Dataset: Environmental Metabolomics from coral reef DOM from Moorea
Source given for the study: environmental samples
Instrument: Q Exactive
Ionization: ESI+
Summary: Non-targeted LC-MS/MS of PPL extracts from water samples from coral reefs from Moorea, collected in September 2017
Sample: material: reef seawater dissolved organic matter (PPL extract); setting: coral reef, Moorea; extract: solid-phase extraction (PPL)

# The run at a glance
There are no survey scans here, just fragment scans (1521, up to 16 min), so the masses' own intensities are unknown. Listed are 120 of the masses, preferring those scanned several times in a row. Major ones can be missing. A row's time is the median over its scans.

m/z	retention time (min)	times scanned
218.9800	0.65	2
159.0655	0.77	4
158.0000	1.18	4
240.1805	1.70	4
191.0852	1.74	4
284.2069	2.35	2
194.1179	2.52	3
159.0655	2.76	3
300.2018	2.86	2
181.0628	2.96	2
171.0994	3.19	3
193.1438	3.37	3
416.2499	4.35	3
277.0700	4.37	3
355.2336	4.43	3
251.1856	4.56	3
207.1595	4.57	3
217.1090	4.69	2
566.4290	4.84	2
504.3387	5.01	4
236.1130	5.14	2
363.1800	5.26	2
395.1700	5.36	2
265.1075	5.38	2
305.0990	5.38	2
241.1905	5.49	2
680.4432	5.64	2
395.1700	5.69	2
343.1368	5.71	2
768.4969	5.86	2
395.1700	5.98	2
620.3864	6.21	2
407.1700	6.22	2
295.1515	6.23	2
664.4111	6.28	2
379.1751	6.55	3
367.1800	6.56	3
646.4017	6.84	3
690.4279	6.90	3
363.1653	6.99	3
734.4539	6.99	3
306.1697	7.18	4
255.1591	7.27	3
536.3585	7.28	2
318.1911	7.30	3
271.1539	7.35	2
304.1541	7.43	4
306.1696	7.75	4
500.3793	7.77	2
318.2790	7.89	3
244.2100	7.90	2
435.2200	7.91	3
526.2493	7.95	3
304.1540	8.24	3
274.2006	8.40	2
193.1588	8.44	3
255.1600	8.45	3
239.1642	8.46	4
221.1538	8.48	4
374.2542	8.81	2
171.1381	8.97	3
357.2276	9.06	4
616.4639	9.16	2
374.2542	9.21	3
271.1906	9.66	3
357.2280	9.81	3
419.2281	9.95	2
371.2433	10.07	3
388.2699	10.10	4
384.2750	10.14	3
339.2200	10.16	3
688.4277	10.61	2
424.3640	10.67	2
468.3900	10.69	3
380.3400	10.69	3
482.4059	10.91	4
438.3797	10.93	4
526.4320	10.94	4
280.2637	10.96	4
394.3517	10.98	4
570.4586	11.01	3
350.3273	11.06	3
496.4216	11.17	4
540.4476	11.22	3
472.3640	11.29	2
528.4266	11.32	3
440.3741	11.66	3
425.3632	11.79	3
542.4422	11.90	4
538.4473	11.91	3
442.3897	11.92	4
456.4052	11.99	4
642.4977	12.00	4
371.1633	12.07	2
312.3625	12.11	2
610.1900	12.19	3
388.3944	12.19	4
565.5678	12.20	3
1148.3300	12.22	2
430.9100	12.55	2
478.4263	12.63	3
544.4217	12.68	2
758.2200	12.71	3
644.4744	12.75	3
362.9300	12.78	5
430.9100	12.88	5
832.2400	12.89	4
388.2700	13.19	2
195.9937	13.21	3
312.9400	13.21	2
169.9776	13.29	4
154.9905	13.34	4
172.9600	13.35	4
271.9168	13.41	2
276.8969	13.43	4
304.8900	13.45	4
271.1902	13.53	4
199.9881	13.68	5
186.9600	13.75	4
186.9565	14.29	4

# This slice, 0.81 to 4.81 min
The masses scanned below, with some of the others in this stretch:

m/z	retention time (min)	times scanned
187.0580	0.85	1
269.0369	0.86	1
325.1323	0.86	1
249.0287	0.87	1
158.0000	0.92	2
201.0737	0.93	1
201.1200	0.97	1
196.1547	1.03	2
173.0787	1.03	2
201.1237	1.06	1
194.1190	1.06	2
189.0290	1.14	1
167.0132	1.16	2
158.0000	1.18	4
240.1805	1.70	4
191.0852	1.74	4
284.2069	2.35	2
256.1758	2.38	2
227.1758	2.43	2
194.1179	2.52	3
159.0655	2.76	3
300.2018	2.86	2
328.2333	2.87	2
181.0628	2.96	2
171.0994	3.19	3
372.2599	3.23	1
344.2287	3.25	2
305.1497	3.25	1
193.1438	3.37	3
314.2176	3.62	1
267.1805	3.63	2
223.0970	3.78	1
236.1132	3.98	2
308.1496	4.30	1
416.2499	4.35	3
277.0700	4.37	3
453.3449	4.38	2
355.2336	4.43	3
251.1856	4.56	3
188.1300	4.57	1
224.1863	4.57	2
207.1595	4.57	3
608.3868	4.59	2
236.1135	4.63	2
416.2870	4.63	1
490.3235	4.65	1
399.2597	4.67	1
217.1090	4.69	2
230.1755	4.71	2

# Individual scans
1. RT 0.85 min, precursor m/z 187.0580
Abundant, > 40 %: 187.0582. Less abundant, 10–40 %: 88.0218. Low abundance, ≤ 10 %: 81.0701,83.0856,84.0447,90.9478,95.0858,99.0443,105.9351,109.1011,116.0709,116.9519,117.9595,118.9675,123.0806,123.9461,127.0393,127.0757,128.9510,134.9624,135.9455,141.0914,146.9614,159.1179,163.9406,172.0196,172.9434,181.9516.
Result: Tentative composition C6H12NaO5+. A better scan would help confirm this.

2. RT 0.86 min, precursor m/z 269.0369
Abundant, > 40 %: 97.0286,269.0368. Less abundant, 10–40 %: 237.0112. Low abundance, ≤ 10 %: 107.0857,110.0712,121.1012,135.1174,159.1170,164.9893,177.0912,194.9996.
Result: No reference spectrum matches. No formula scored well. Mass differences fit CH4O to 237.0112.

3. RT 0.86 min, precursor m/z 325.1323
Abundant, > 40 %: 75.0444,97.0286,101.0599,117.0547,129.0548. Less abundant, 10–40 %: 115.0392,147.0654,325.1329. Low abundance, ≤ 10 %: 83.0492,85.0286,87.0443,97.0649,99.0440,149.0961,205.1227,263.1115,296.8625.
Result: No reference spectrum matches. Ranked ion formulas (unconfirmed): C13H25O7S+, score 0.84; C15H22N2O4P+, score 0.09. If right, neutral C13H24O7S, [M+H]+. Under C13H25O7S+: assigned product ions: 147.0654 C6H11O4+, 129.0548 C6H9O3+, 117.0547 C5H9O3+, 115.0392 C5H7O3+, 101.0599 C5H9O2+, 99.0440 C5H7O2+, 97.0286 C5H5O2+, 87.0443 C4H7O2+, 85.0286 C4H5O2+, 83.0492 C5H7O+, 75.0444 C3H7O2+.

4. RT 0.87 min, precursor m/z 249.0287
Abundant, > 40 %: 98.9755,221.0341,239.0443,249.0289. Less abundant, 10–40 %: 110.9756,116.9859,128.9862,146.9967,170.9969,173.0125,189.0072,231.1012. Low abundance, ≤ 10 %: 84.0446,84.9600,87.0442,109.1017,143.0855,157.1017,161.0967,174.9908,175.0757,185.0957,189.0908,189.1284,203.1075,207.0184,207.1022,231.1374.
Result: Reads as calcium adduct ion (CaC7H13O7+). Estimated probability 0.84.

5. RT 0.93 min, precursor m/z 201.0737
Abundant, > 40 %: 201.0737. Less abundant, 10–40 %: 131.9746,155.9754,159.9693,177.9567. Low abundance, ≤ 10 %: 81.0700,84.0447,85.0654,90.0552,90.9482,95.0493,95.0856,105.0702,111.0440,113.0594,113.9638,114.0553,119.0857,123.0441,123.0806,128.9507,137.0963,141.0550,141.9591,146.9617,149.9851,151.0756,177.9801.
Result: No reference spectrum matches. No formula scored well. Fragments with one fitting formula: 90.0552 C3H8NO2+, 85.0654 C5H9O+, 84.0447 C4H6NO+. Possible markers: 84.0447 (glutamate or glutamine fragment).

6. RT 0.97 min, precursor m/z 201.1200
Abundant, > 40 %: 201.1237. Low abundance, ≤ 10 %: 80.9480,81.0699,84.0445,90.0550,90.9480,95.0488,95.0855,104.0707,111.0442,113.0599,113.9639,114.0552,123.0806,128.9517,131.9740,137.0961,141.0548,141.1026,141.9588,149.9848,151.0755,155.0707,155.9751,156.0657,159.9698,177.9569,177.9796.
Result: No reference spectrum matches. No formula scored well. Fragments with one fitting formula: 104.0707 C4H10NO2+, 90.0550 C3H8NO2+.

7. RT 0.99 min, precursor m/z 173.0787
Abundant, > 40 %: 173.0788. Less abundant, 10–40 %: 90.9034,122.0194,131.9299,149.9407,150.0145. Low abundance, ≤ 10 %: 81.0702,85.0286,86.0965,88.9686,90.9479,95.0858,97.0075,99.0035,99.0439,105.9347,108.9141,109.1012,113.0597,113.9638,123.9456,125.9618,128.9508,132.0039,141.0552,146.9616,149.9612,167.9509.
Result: Tentative composition C6H14NaO4+. A better scan would help confirm this. Much of the strong signal is not assigned to this ion.

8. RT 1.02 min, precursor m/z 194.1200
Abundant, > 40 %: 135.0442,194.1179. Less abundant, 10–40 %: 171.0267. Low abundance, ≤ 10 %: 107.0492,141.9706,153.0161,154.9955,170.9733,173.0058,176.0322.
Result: Tentative composition C11H16NO2+. Estimated probability 0.90.
Peaks:
- 107.0492 C7H7O+ loss of C4H9NO
- 135.0442 C8H7O2+ loss of C3H9N
- 194.1179 C11H16NO2+ (precursor)

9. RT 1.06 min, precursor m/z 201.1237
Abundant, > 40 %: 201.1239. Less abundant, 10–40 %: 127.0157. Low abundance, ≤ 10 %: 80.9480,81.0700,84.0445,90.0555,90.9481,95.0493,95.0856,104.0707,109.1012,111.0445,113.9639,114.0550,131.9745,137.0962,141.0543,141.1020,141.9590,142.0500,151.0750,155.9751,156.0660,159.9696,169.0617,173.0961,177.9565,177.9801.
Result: Tentative composition C9H17N2O3+. A better scan would help confirm this.

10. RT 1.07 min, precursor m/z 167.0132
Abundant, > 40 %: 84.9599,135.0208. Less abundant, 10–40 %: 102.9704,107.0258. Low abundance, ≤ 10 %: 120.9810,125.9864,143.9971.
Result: Reads as calcium adduct ion (CaC5H7N2O2+). A better scan would help confirm this. Estimated probability 0.86.

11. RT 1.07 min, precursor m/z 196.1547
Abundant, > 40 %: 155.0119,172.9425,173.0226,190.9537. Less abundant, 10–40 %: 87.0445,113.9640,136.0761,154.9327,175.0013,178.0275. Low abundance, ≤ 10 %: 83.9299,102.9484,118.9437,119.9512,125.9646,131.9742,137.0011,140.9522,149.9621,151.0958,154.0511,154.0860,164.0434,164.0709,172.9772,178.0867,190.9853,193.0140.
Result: Tentative composition C8H22NO4+. A better scan would help confirm this. Much of the strong signal is not assigned to this ion.

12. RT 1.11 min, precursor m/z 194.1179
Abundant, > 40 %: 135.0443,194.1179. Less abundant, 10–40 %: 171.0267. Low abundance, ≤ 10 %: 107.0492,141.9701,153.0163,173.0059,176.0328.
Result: Ion formula C11H16NO2+; adduct and structure open. A better scan would help confirm this. Estimated probability 0.95.
Peaks:
- 107.0492 C7H7O+ loss of C4H9NO
- 135.0443 C8H7O2+ loss of C3H9N
- 194.1179 C11H16NO2+ (precursor)

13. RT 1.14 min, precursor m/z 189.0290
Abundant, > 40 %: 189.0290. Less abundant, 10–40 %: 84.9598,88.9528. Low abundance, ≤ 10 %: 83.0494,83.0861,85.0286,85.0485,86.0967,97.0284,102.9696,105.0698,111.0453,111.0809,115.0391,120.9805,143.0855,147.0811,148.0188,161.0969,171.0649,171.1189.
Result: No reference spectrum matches. No formula scored well. Fragments with one fitting formula: 85.0286 C4H5O2+.

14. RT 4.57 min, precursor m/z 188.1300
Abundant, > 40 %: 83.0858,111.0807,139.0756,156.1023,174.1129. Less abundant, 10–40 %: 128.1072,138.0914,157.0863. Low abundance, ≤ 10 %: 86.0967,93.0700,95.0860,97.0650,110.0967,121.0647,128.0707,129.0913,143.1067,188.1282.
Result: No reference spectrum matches. No formula scored well. Fragments with one fitting formula: 174.1129 C8H16NO3+, 157.0863 C8H13O3+, 156.1023 C8H14NO2+, 128.1072 C7H14NO+, 111.0807 C7H11O+, 110.0967 C7H12N+, 95.0860 C7H11+, 86.0967 C5H12N+, 83.0858 C6H11+.

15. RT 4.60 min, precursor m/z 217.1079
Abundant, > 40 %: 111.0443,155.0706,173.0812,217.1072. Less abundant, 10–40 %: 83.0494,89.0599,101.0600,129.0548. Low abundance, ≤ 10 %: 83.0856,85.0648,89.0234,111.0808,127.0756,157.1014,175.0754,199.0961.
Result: C10H17O5+; most likely C10H16O5 as [M+H]+. No structure assigned. Estimated probability 0.77.
Structure candidates, most likely first:
- Lactone G (AA-DEG), O=C1CCCCC(=O)OCCOCCO1 as [M+H]+ 29%
- bis(2-hydroxyethyl) hexanedioate, O=C(CCCCC(=O)OCCO)OCCO as [M+H-H2O]+ 5%
- other 66%
Peaks:
- 83.0494 C5H7O+
- 89.0234 C3H5O3+
- 89.0599 C4H9O2+
- 101.0600 C5H9O2+
- 111.0443 C6H7O2+
- 127.0756 C7H11O2+ loss of C3H6O3
- 129.0548 C6H9O3+ loss of C4H8O2
- 155.0706 C8H11O3+ loss of C2H6O2
- 173.0812 C8H13O4+ loss of C2H4O
- 199.0961 C10H15O4+ loss of H2O
- 217.1072 C10H17O5+ (precursor)

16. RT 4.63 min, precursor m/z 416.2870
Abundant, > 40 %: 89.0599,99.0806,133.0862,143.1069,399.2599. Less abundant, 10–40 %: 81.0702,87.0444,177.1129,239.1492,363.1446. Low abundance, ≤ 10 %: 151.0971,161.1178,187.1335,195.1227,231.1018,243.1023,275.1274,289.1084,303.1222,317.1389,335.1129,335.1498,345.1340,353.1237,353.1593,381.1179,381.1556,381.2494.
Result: C18H42NO9+; most likely C18H38O9 as [M+NH4]+. No structure assigned. A better scan would help confirm this. Estimated probability 0.79.
Peaks:
- 81.0702 C6H9+
- 87.0444 C4H7O2+
- 89.0599 C4H9O2+
- 99.0806 C6H11O+
- 133.0862 C6H13O3+
- 143.1069 C8H15O2+
- 161.1178 C8H17O3+
- 177.1129 C8H17O4+
- 187.1335 C10H19O3+
- 195.1227 C8H19O5+
- 239.1492 C10H23O6+
- 381.2494 C18H37O8+ loss of H2O + NH3
- 399.2599 C18H39O9+ loss of NH3

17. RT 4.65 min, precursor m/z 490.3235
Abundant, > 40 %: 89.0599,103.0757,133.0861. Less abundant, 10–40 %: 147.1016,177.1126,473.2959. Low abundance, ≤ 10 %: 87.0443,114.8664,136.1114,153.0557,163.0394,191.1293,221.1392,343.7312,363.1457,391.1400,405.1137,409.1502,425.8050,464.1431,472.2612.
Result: Likely COCCOCCOCCOCCOCCOCCOCCOCCOCCOCCO (C21H44O11, [M+NH4]+). Estimated probability 0.74.
Structure candidates for C21H44O11 [M+NH4]+, most likely first:
- COCCOCCOCCOCCOCCOCCOCCOCCOCCOCCO 74%
- other 26%
Peaks:
- 87.0443 C4H7O2+
- 89.0599 C4H9O2+
- 103.0757 C5H11O2+ (*CCOCCOC)
- 133.0861 C6H13O3+
- 147.1016 C7H15O3+ (*CCOCCOCCOC)
- 153.0557 C8H9O3+
- 163.0394 C9H7O3+
- 177.1126 C8H17O4+
- 221.1392 C10H21O5+
- 473.2959 C21H45O11+ loss of NH3

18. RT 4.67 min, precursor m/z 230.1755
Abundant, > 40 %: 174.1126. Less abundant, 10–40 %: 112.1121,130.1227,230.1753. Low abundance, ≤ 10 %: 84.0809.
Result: Likely Icaridin, CCC(C)OC(=O)N1CCCCC1CCO (C12H23NO3, [M+H]+). Estimated probability 0.81.
Structure candidates for C12H23NO3 [M+H]+, most likely first:
- Icaridin, CCC(C)OC(=O)N1CCCCC1CCO 81%
- other 19%
Peaks:
- 112.1121 C7H14N+
- 130.1227 C7H16NO+ (*N1CCCCC1CCO)
- 174.1126 C8H16NO3+ (*OC(=O)N1CCCCC1CCO)
- 230.1753 C12H24NO3+ (precursor)

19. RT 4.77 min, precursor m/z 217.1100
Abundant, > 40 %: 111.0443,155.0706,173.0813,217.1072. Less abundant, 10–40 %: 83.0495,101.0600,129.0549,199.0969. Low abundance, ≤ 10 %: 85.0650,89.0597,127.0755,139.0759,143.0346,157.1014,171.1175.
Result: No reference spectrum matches. No formula scored well. Fragments with one fitting formula: 83.0495 C5H7O+.

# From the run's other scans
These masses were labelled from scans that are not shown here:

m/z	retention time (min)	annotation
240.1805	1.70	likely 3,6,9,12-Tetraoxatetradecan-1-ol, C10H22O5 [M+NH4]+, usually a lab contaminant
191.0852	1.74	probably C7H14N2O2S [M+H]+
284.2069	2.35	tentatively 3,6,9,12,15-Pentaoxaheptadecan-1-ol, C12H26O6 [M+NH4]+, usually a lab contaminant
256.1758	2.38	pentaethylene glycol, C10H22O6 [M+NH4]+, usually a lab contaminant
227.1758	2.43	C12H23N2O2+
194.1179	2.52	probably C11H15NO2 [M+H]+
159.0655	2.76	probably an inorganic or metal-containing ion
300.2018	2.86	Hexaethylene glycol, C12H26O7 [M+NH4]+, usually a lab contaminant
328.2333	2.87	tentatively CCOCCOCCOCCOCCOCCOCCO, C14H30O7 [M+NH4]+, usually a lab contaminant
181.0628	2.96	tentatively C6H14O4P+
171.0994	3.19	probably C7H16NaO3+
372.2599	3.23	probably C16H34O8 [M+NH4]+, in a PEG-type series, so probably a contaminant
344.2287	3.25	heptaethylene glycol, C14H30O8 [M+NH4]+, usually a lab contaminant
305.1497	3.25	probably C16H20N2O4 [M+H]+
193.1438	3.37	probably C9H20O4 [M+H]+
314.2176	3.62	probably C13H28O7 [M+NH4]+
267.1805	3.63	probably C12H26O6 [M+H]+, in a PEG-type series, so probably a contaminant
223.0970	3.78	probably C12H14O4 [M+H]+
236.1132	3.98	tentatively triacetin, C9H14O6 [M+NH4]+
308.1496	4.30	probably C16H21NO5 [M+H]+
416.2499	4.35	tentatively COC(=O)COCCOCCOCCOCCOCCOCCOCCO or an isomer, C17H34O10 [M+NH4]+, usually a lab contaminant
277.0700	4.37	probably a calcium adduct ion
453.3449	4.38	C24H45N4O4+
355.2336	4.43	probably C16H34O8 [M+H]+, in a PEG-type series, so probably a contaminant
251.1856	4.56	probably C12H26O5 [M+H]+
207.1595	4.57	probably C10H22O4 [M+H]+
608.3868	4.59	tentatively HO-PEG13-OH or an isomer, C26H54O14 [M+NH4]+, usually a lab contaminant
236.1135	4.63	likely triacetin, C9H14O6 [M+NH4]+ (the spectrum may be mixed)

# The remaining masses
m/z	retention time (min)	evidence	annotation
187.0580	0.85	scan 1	tentatively C6H12NaO5+
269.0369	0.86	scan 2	unknown
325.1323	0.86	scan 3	unknown
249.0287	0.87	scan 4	probably a calcium adduct ion
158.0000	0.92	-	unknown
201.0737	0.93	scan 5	unknown
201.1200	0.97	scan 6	unknown
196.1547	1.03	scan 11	tentatively C8H22NO4+ (the spectrum may be mixed)
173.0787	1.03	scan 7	tentatively C6H14NaO4+ (the spectrum may be mixed)
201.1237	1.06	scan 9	tentatively C9H17N2O3+
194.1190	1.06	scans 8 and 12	tentatively C11H16NO2+
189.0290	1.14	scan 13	unknown
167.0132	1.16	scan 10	probably a calcium adduct ion
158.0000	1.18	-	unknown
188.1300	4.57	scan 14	unknown
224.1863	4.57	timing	probably [M+NH4]+ of the molecule that gives 207.1595 (C10H22O4)
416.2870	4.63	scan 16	probably C18H38O9 [M+NH4]+, in a PEG-type series, so probably a contaminant
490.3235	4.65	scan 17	likely COCCOCCOCCOCCOCCOCCOCCOCCOCCOCCO, C21H44O11 [M+NH4]+, usually a lab contaminant
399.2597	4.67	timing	probably [M+H]+ of the molecule that gives 416.2870 (C18H38O9), in a PEG-type series, so probably a contaminant
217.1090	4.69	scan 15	probably C10H16O5 [M+H]+
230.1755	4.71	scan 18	likely Icaridin, C12H23NO3 [M+H]+

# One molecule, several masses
- At 4.57 min, 2 masses probably come from one molecule, C10H22O4: 207.1595 [M+H]+ and 224.1863 [M+NH4]+.
- At 4.63 min, 2 masses probably come from one molecule, C18H38O9, in a PEG-type series, so probably a contaminant: 416.2870 [M+NH4]+ and 399.2597 [M+H]+.